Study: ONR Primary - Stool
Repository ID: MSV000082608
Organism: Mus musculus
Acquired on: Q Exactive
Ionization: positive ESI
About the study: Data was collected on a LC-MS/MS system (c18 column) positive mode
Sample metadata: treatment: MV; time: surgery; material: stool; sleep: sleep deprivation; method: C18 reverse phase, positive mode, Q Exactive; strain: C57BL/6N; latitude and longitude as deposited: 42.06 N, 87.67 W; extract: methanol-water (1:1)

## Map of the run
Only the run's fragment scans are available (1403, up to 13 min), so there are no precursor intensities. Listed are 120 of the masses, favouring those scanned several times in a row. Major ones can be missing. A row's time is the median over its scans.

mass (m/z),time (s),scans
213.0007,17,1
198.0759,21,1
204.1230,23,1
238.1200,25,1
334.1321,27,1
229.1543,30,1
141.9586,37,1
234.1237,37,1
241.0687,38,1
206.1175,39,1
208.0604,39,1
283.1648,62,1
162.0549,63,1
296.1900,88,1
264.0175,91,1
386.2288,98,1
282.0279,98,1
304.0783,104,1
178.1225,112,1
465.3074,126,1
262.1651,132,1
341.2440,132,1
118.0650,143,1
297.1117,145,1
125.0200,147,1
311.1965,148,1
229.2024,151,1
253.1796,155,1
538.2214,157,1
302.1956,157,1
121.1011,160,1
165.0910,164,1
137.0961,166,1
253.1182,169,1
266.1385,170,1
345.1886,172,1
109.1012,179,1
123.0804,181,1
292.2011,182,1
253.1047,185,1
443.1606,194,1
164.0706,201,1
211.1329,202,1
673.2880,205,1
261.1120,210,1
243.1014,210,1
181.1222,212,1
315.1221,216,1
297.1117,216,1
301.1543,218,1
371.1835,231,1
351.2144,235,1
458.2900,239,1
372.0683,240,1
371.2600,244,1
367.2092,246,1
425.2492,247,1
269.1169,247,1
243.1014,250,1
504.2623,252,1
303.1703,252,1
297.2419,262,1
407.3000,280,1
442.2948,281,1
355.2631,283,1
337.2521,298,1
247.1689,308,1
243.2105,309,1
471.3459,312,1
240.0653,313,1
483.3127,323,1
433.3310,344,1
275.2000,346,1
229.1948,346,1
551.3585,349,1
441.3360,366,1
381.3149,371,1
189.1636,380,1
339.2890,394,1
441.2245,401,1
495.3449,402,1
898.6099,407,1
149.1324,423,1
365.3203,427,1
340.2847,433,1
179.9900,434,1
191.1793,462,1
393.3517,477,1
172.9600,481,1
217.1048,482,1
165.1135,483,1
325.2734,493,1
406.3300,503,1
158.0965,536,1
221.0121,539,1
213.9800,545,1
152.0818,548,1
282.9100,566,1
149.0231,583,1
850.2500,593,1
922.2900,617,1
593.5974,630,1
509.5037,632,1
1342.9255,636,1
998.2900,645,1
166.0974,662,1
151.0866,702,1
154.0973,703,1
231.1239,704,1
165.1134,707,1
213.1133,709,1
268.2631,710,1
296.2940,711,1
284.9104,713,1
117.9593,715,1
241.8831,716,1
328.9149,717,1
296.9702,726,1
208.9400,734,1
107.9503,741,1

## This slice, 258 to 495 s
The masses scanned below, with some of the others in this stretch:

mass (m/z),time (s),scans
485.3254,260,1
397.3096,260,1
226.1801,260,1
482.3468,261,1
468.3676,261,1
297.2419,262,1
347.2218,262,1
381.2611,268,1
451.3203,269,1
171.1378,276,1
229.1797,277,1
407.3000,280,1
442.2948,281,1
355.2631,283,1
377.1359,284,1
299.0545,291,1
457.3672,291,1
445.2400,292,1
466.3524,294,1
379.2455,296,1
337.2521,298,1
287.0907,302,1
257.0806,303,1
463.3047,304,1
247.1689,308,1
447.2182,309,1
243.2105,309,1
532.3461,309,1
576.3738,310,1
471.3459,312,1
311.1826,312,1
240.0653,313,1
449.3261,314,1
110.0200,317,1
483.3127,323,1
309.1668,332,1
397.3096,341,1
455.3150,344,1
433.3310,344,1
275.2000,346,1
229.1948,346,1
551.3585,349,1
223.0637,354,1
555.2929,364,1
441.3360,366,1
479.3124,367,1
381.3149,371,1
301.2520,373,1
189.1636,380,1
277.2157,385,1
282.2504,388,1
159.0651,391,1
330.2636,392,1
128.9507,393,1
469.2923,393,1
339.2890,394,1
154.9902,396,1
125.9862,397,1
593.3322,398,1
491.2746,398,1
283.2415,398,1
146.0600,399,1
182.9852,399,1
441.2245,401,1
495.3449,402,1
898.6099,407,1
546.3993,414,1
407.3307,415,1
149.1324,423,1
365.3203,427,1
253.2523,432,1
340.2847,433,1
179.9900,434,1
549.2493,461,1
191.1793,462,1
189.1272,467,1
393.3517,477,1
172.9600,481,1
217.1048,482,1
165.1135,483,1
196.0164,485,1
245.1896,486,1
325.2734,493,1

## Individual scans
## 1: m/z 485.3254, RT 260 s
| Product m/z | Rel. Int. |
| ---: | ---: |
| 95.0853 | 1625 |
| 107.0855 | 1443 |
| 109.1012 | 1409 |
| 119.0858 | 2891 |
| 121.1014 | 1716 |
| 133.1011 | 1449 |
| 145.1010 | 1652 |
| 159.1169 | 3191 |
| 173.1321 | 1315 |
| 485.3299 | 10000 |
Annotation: Ranked ion formulas (unconfirmed): C30H45O5+, score 0.79. If C30H45O5+: assigned ions: 173.1321 C13H17+, 159.1169 C12H15+, 145.1010 C11H13+, 133.1011 C10H13+, 121.1014 C9H13+, 119.0858 C9H11+, 109.1012 C8H13+, 107.0855 C8H11+, 95.0853 C7H11+.

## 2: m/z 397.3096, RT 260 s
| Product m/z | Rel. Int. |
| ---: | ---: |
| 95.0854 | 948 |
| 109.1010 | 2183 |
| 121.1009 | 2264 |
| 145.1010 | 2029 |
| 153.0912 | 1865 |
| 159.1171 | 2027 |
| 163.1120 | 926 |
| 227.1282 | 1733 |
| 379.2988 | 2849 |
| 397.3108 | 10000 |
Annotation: Ion formula C27H41O2+; adduct and structure open.
Peak assignments:
- m/z 397.3108 C27H41O2+ (precursor)
- m/z 379.2988 C27H39O+ (loss of H2O)
- m/z 163.1120 C11H15O+
- m/z 159.1171 C12H15+
- m/z 153.0912 C9H13O2+
- m/z 145.1010 C11H13+
- m/z 121.1009 C9H13+
- m/z 109.1010 C8H13+
- m/z 95.0854 C7H11+

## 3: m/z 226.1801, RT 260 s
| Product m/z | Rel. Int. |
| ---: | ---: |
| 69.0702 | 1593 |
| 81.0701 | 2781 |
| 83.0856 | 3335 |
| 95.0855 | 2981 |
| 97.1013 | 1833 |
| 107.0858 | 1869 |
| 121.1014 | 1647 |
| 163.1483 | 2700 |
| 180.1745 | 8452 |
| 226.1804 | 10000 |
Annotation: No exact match. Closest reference: FA 13:1;O2 ([M+H-H2O]+ 227.1642), shifted by -0.9840 (+HN -O). Ion formula C13H24NO2+. Reads as O replaced by NH (such as acid to amide). The scaffold is a hypothesis.
Peak assignments:
- m/z 226.1804 C13H24NO2+ (precursor)
- m/z 180.1745 C12H22N+ (loss of CH2O2)
- m/z 163.1483 C12H19+ (loss of CH5NO2)
- m/z 121.1014 C9H13+
- m/z 107.0858 C8H11+
- m/z 97.1013 C7H13+
- m/z 95.0855 C7H11+
- m/z 83.0856 C6H11+
- m/z 81.0701 C6H9+
- m/z 69.0702 C5H9+

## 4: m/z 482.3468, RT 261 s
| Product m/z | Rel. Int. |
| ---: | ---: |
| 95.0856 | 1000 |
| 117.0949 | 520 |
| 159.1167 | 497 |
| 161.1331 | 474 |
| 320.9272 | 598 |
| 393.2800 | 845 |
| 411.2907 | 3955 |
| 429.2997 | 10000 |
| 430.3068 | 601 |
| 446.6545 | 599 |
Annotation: Ion C27H48NO6+, likely [M+NH4]+ of C27H44O6; structure open. Class: Steroids and steroid derivatives.
Ranked candidates for C27H44O6 [M+NH4]+:
- Ecdysone, CC(C(O)CCC(C)(C)O)C1CCC2(O)C3=CC(=O)C4CC(O)C(O)CC4(C)C3CCC12C, p=0.13
- CC(=CCCC(C)C1CCC2C3C(O)C(O)C4CC(O)CCC4(C)C3CC(O)C12C)C(=O)O, p=0.04
- CC(CCCC(C)C1CCC2C3C(CCC12C)C1(C)CCC(O)(O)CC1=CC3(O)O)C(=O)O, p=0.03
- something else, p=0.80
Peak assignments:
- m/z 429.2997 C27H41O4+ (loss of 2 H2O + NH3)
- m/z 411.2907 C27H39O3+
- m/z 393.2800 C27H37O2+
- m/z 161.1331 C12H17+
- m/z 159.1167 C12H15+
- m/z 95.0856 C7H11+

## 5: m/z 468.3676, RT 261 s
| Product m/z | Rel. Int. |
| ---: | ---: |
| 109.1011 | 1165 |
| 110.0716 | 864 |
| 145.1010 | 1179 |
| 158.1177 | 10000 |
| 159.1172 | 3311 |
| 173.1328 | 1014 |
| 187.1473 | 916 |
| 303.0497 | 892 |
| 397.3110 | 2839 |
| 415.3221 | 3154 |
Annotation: Tentative composition C27H50NO5+. Class: Steroids and steroid derivatives.
Peak assignments:
- m/z 415.3221 C27H43O3+ (loss of 2 H2O + NH3)
- m/z 397.3110 C27H41O2+
- m/z 187.1473 C14H19+
- m/z 173.1328 C13H17+
- m/z 159.1172 C12H15+
- m/z 158.1177 C8H16NO2+
- m/z 145.1010 C11H13+
- m/z 109.1011 C8H13+

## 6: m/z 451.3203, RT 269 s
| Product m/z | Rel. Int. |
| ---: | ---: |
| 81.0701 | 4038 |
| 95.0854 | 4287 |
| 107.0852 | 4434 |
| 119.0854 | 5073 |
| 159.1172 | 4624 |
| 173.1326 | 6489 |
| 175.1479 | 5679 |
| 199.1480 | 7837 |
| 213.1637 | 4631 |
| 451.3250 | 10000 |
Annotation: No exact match. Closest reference: Betulonic acid, C=C(C)C1CCC2(C(=O)O)CCC3(C)C(CCC4C5(C)CCC(=O)C(C)(C)C5CCC43C)C12 ([M+H]+ 455.3520), shifted by -4.0313 (-H4). Likely C30H42O3, observed as [M+H]+. Treat the relationship as a lead only.
Peak assignments:
- m/z 451.3250 C30H43O3+ (precursor)
- m/z 213.1637 C16H21+
- m/z 199.1480 C15H19+
- m/z 175.1479 C13H19+
- m/z 173.1326 C13H17+
- m/z 159.1172 C12H15+
- m/z 119.0854 C9H11+
- m/z 107.0852 C8H11+
- m/z 95.0854 C7H11+
- m/z 81.0701 C6H9+

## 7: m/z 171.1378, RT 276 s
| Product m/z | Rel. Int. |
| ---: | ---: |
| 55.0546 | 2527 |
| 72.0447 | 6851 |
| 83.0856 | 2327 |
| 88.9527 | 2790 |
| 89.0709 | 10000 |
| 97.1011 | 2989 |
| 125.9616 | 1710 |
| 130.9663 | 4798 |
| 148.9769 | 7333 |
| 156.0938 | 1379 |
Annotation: Tentative composition C10H19O2+. The call may need more than this one scan. Much of the strong signal is not assigned to this ion.

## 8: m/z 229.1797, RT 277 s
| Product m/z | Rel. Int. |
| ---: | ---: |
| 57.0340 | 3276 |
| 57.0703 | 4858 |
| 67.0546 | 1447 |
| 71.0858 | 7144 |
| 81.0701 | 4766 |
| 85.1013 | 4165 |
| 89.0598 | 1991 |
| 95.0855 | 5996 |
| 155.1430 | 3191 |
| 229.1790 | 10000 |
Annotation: Lipid MG 10:0 (C13H26O4, [M+H-H2O]+); chains and positions are not fixed.
Peak assignments:
- m/z 229.1790 C13H25O3+ (precursor)
- m/z 155.1430 C10H19O+ (loss of C3H6O2)
- m/z 95.0855 C7H11+
- m/z 85.1013 C6H13+
- m/z 81.0701 C6H9+
- m/z 71.0858 C5H11+
- m/z 67.0546 C5H7+
- m/z 57.0703 C4H9+
- m/z 57.0340 C3H5O+

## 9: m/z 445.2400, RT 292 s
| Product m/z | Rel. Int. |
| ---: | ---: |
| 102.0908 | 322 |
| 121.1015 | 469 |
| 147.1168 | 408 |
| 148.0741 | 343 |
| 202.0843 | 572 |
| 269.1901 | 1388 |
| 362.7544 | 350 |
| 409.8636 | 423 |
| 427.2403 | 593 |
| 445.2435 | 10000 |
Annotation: Low-mass fragments fit 147.1168 C11H15+, 121.1015 C9H13+.

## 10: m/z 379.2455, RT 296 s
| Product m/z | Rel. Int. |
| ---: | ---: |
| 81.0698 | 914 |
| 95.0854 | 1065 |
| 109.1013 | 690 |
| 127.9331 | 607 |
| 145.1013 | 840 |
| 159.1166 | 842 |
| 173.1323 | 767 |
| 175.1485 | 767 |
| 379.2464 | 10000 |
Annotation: Tentative composition C20H36NaO5+. Another ion of the same compound would help confirm this.
Peak assignments:
- m/z 379.2464 C20H36NaO5+ (precursor)
- m/z 175.1485 C13H19+
- m/z 173.1323 C13H17+
- m/z 159.1166 C12H15+
- m/z 145.1013 C11H13+
- m/z 109.1013 C8H13+
- m/z 95.0854 C7H11+
- m/z 81.0698 C6H9+

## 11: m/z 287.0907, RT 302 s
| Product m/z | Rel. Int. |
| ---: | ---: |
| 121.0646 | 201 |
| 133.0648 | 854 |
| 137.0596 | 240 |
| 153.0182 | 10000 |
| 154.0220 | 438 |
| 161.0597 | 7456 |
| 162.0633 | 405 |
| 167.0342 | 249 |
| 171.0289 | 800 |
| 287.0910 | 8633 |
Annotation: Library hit: isosakuranetin; C16H14O5; [M+H]+; COc1ccc(C2CC(=O)c3c(O)cc(O)cc3O2)cc1. No standard was run, so an isomer is possible.
Peak assignments:
- m/z 287.0910 C16H15O5+ (precursor)
- m/z 171.0289 C7H7O5+
- m/z 161.0597 C10H9O2+
- m/z 153.0182 C7H5O4+
- m/z 137.0596 C8H9O2+
- m/z 133.0648 C9H9O+
- m/z 121.0646 C8H9O+

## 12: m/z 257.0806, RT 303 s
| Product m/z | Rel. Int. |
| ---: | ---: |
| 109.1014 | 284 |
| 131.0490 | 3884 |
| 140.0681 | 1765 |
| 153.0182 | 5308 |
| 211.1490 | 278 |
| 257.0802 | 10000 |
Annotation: Ion C15H13O4+, likely [M+H]+ of C15H12O4; structure open.
Ranked candidates for C15H12O4 [M+H]+:
- O=C1CC(=C2C=CCC=C2)Oc2cc(O)cc(O)c21 (in silico), p=0.10
- Pinocembrin chalcone, O=C(C=Cc1ccccc1)c1c(O)cc(O)cc1O, p=0.07
- something else, p=0.83
Peak assignments:
- m/z 257.0802 C15H13O4+ (precursor)
- m/z 153.0182 C7H5O4+
- m/z 131.0490 C9H7O+

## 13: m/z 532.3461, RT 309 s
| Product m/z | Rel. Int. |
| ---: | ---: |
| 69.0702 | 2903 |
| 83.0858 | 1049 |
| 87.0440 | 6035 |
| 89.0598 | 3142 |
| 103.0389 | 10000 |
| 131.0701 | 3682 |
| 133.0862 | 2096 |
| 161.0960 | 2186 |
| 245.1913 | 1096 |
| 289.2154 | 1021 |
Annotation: Ion C27H50NO9+, likely [M+NH4]+ of C27H46O9; structure open.
Peak assignments:
- m/z 289.2154 C19H29O2+
- m/z 161.0960 C11H13O+
- m/z 133.0862 C6H13O3+
- m/z 131.0701 C6H11O3+
- m/z 103.0389 C4H7O3+
- m/z 89.0598 C4H9O2+
- m/z 87.0440 C4H7O2+
- m/z 83.0858 C6H11+
- m/z 69.0702 C5H9+

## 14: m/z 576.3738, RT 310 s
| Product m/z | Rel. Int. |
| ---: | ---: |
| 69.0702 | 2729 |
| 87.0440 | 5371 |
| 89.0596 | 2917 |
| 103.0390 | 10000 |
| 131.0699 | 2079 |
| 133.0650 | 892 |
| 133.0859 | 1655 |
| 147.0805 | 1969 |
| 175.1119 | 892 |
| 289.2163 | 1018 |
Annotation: Ion C29H54NO10+, likely [M+NH4]+ of C29H50O10; structure open.
Peak assignments:
- m/z 289.2163 C19H29O2+
- m/z 175.1119 C12H15O+
- m/z 147.0805 C10H11O+
- m/z 133.0859 C6H13O3+
- m/z 133.0650 C9H9O+
- m/z 131.0699 C6H11O3+
- m/z 103.0390 C4H7O3+
- m/z 89.0596 C4H9O2+
- m/z 87.0440 C4H7O2+
- m/z 69.0702 C5H9+

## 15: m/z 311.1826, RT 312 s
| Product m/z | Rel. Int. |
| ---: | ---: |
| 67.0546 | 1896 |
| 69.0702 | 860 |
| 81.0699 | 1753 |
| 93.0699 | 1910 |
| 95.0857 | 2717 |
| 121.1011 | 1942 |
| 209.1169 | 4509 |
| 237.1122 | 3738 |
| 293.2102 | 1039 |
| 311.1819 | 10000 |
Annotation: Low-mass fragments fit 121.1011 C9H13+, 95.0857 C7H11+, 93.0699 C7H9+, 81.0699 C6H9+, 69.0702 C5H9+, 67.0546 C5H7+.

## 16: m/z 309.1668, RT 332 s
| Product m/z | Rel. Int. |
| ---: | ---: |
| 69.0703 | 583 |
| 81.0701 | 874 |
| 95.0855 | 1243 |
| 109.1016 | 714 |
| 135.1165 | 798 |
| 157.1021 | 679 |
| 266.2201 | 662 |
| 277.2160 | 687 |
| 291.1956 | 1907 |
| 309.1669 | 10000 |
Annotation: Tentative composition C15H26NaO5+. The call may need more than this one scan.
Peak assignments:
- m/z 309.1669 C15H26NaO5+ (precursor)
- m/z 157.1021 C12H13+
- m/z 135.1165 C10H15+
- m/z 109.1016 C8H13+
- m/z 95.0855 C7H11+
- m/z 81.0701 C6H9+
- m/z 69.0703 C5H9+

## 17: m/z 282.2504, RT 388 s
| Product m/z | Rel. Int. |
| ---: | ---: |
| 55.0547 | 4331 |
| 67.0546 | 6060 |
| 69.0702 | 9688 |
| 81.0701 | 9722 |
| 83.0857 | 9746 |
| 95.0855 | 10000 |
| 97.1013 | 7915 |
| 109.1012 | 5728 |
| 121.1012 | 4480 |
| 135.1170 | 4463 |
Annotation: Tentative composition C18H33O2+. The selected precursor is its M+1 isotope peak.

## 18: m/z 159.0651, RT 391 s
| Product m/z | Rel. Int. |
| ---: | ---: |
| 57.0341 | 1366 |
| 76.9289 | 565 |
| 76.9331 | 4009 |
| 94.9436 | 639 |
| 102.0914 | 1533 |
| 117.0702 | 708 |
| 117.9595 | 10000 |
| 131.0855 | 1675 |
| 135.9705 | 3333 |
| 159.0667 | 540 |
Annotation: Reads as inorganic or metal-containing ion.

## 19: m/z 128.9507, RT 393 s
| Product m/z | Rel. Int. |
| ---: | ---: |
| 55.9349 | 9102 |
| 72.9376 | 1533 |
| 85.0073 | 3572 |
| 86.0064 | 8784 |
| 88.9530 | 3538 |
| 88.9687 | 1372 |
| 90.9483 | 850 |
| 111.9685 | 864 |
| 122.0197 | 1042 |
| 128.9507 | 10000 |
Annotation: Reads as inorganic or metal-containing ion.

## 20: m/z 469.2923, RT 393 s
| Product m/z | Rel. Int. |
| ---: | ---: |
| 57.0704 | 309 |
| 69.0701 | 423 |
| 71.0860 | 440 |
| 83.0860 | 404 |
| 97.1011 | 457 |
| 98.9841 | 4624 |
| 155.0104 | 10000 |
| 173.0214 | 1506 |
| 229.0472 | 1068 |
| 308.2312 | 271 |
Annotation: Lipid LPG O-16:1 (C22H45O8P, [M+H]+); chains and positions are not fixed.
Peak assignments:
- m/z 229.0472 C6H14O7P+
- m/z 173.0214 C3H10O6P+
- m/z 155.0104 C3H8O5P+
- m/z 98.9841 H4O4P+
- m/z 97.1011 C7H13+
- m/z 83.0860 C6H11+
- m/z 71.0860 C5H11+
- m/z 69.0701 C5H9+

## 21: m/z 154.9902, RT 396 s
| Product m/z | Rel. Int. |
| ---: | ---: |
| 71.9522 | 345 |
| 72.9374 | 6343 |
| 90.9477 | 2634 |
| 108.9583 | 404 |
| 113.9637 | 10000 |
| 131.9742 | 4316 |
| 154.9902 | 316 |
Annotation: Reads as inorganic or metal-containing ion.

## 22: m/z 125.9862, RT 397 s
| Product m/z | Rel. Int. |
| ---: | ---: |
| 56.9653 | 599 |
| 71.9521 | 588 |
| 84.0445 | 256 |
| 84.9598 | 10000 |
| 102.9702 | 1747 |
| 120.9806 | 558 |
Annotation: Likely calcium adduct ion: CaC3H4NO2+.

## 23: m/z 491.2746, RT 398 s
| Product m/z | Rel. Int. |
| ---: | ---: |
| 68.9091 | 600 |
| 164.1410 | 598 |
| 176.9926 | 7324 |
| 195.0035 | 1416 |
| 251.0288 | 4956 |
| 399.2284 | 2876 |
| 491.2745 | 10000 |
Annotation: Elutes with scan 20, and together they fit one molecule, C22H45O8P, as [M+H]+ there and [M+Na]+ here. Likely the lipid LPG O-16:1 (C22H45O8P, [M+Na]+).
Peak assignments:
- m/z 491.2745 C22H45NaO8P+ (precursor)
- m/z 251.0288 C6H13NaO7P+
- m/z 195.0035 C3H9NaO6P+
- m/z 176.9926 C3H7NaO5P+

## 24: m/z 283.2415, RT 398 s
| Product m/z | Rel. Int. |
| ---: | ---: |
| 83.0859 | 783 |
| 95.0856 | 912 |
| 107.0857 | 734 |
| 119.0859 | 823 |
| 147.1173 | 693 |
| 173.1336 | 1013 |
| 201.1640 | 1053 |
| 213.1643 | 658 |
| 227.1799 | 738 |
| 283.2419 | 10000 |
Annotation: Tentative composition C21H31+.
Ranked candidates:
- C=CC1=CCC2C3CCC4=CCCCC4(C)C3CCC12C as [M+H]+, p=0.19
- Allylestrenol, C=CCC1(O)CCC2C3CCC4=CCCCC4C3CCC21C as [M+H-H2O]+, p=0.08
- C=CC1=CC=C2C3CCC4CCCCC4(C)C3CCC12C as [M+H]+, p=0.05
- C=C(C)C1CCC2(C)C(=C(C)C=C3CCC4CCC32C4)C1 as [M+H]+, p=0.04
- something else, p=0.64
Peak assignments:
- m/z 283.2419 C21H31+ (precursor)
- m/z 227.1799 C17H23+ (loss of C4H8)
- m/z 213.1643 C16H21+ (loss of C5H10)
- m/z 201.1640 C15H21+ (loss of C6H10)
- m/z 147.1173 C11H15+
- m/z 119.0859 C9H11+
- m/z 107.0857 C8H11+
- m/z 95.0856 C7H11+
- m/z 83.0859 C6H11+

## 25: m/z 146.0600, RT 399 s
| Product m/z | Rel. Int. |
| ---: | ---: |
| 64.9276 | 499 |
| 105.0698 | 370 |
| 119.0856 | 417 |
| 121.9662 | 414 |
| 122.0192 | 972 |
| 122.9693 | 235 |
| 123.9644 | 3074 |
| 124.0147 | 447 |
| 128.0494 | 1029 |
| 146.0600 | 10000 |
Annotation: Ion formula C9H8NO+; adduct and structure open.

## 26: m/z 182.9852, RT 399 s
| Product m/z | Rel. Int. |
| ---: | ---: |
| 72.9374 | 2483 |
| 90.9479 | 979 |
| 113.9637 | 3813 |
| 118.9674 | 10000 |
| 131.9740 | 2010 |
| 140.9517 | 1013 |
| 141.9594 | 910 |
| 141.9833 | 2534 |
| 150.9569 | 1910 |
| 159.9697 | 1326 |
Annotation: Reads as inorganic or metal-containing ion.

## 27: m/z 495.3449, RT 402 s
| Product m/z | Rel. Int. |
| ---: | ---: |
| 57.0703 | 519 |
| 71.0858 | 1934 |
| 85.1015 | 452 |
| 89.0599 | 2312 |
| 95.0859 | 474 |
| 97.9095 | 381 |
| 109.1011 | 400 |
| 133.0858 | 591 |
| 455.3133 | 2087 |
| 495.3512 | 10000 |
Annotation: Ranked ion formulas (unconfirmed): C25H52O7P+, score 0.55. The first would be C25H51O7P as [M+H]+. If C25H52O7P+: fragments: 455.3133 C22H48O7P+, 109.1011 C8H13+, 95.0859 C7H11+, 85.1015 C6H13+, 71.0858 C5H11+, 57.0703 C4H9+.

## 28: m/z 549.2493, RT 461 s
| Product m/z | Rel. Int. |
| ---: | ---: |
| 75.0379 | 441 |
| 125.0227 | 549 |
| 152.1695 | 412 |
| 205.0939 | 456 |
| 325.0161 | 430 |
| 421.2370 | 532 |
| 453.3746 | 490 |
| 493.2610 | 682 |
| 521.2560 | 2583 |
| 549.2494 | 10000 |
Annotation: Ranked ion formulas (unconfirmed): C20H41N2O15+, score 0.09. Losses from the precursor: CO to 521.2560.

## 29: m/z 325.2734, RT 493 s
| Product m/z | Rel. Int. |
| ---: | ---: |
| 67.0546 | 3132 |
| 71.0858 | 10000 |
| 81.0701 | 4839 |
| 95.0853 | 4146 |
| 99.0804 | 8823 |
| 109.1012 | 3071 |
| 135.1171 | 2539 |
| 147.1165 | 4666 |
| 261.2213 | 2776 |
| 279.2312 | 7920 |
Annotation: Ion C20H37O3+, likely [M+H]+ of C20H36O3; structure open.
Peak assignments:
- m/z 279.2312 C18H31O2+ (loss of C2H6O)
- m/z 261.2213 C18H29O+
- m/z 147.1165 C11H15+
- m/z 135.1171 C10H15+
- m/z 109.1012 C8H13+
- m/z 99.0804 C6H11O+
- m/z 95.0853 C7H11+
- m/z 81.0701 C6H9+
- m/z 71.0858 C5H11+
- m/z 67.0546 C5H7+

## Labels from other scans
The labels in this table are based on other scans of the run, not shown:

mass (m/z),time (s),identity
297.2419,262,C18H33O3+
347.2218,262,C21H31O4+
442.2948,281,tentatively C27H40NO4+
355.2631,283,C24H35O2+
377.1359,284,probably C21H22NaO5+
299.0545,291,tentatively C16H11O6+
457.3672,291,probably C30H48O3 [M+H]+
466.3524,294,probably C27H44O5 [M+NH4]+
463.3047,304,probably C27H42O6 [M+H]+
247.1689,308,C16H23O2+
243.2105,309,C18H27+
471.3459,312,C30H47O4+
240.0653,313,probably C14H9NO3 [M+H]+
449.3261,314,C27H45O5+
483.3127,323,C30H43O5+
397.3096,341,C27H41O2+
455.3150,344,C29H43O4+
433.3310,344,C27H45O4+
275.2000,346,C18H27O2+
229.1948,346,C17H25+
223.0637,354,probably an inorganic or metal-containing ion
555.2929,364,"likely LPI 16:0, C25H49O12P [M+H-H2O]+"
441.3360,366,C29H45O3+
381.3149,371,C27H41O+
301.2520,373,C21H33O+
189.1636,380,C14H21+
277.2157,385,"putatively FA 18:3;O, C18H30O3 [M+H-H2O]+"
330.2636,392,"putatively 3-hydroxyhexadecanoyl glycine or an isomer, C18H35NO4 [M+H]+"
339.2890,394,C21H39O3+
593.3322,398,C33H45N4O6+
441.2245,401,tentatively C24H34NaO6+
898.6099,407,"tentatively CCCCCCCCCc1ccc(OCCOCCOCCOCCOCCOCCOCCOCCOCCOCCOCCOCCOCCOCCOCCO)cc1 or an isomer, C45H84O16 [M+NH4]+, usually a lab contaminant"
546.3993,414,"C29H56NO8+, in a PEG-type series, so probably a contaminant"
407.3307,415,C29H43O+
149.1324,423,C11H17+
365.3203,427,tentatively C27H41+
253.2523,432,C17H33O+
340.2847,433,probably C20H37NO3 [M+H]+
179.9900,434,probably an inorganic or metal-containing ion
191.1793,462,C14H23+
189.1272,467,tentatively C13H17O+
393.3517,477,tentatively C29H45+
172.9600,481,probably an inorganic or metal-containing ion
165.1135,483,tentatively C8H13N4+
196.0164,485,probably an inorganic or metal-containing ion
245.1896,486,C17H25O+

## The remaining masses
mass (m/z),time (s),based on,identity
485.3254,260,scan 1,no label
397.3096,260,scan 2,C27H41O2+
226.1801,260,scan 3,C13H24NO2+
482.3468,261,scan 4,probably C27H44O6 [M+NH4]+
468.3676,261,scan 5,tentatively C27H50NO5+
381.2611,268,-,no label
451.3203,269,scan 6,probably C30H42O3 [M+H]+
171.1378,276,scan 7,tentatively C10H19O2+ (the spectrum may be mixed)
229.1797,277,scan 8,"MG 10:0, C13H26O4 [M+H-H2O]+"
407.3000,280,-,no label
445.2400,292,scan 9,no label
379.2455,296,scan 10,tentatively C20H36NaO5+
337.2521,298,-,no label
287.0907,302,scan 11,"putatively isosakuranetin, C16H14O5 [M+H]+"
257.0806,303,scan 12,probably C15H12O4 [M+H]+
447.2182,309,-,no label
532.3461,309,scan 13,probably C27H46O9 [M+NH4]+
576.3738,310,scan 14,probably C29H50O10 [M+NH4]+
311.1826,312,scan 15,no label
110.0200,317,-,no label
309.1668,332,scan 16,tentatively C15H26NaO5+
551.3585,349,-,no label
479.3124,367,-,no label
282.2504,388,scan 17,perhaps an isotope peak of C18H33O2+
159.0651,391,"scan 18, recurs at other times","probably an inorganic or metal-containing ion (perhaps background, or a peak's tail)"
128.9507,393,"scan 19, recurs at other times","probably an inorganic or metal-containing ion (perhaps background, or a peak's tail)"
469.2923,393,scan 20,"LPG O-16:1, C22H45O8P [M+H]+"
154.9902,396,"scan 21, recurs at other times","probably an inorganic or metal-containing ion (perhaps background, or a peak's tail)"
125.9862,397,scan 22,probably a calcium adduct ion
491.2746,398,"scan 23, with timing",probably [M+Na]+ of the molecule that gives 469.2923 (LPG O-16:1)
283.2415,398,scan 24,tentatively C21H31+
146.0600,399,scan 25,probably C9H8NO+
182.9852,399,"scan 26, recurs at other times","probably an inorganic or metal-containing ion (perhaps background, or a peak's tail)"
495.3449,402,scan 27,no label
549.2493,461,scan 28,no label
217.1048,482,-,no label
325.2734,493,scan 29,probably C20H36O3 [M+H]+

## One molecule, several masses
- At 393 s, 2 masses probably come from one molecule, LPG O-16:1 (C22H45O8P): 469.2923 [M+H]+ and 491.2746 [M+Na]+.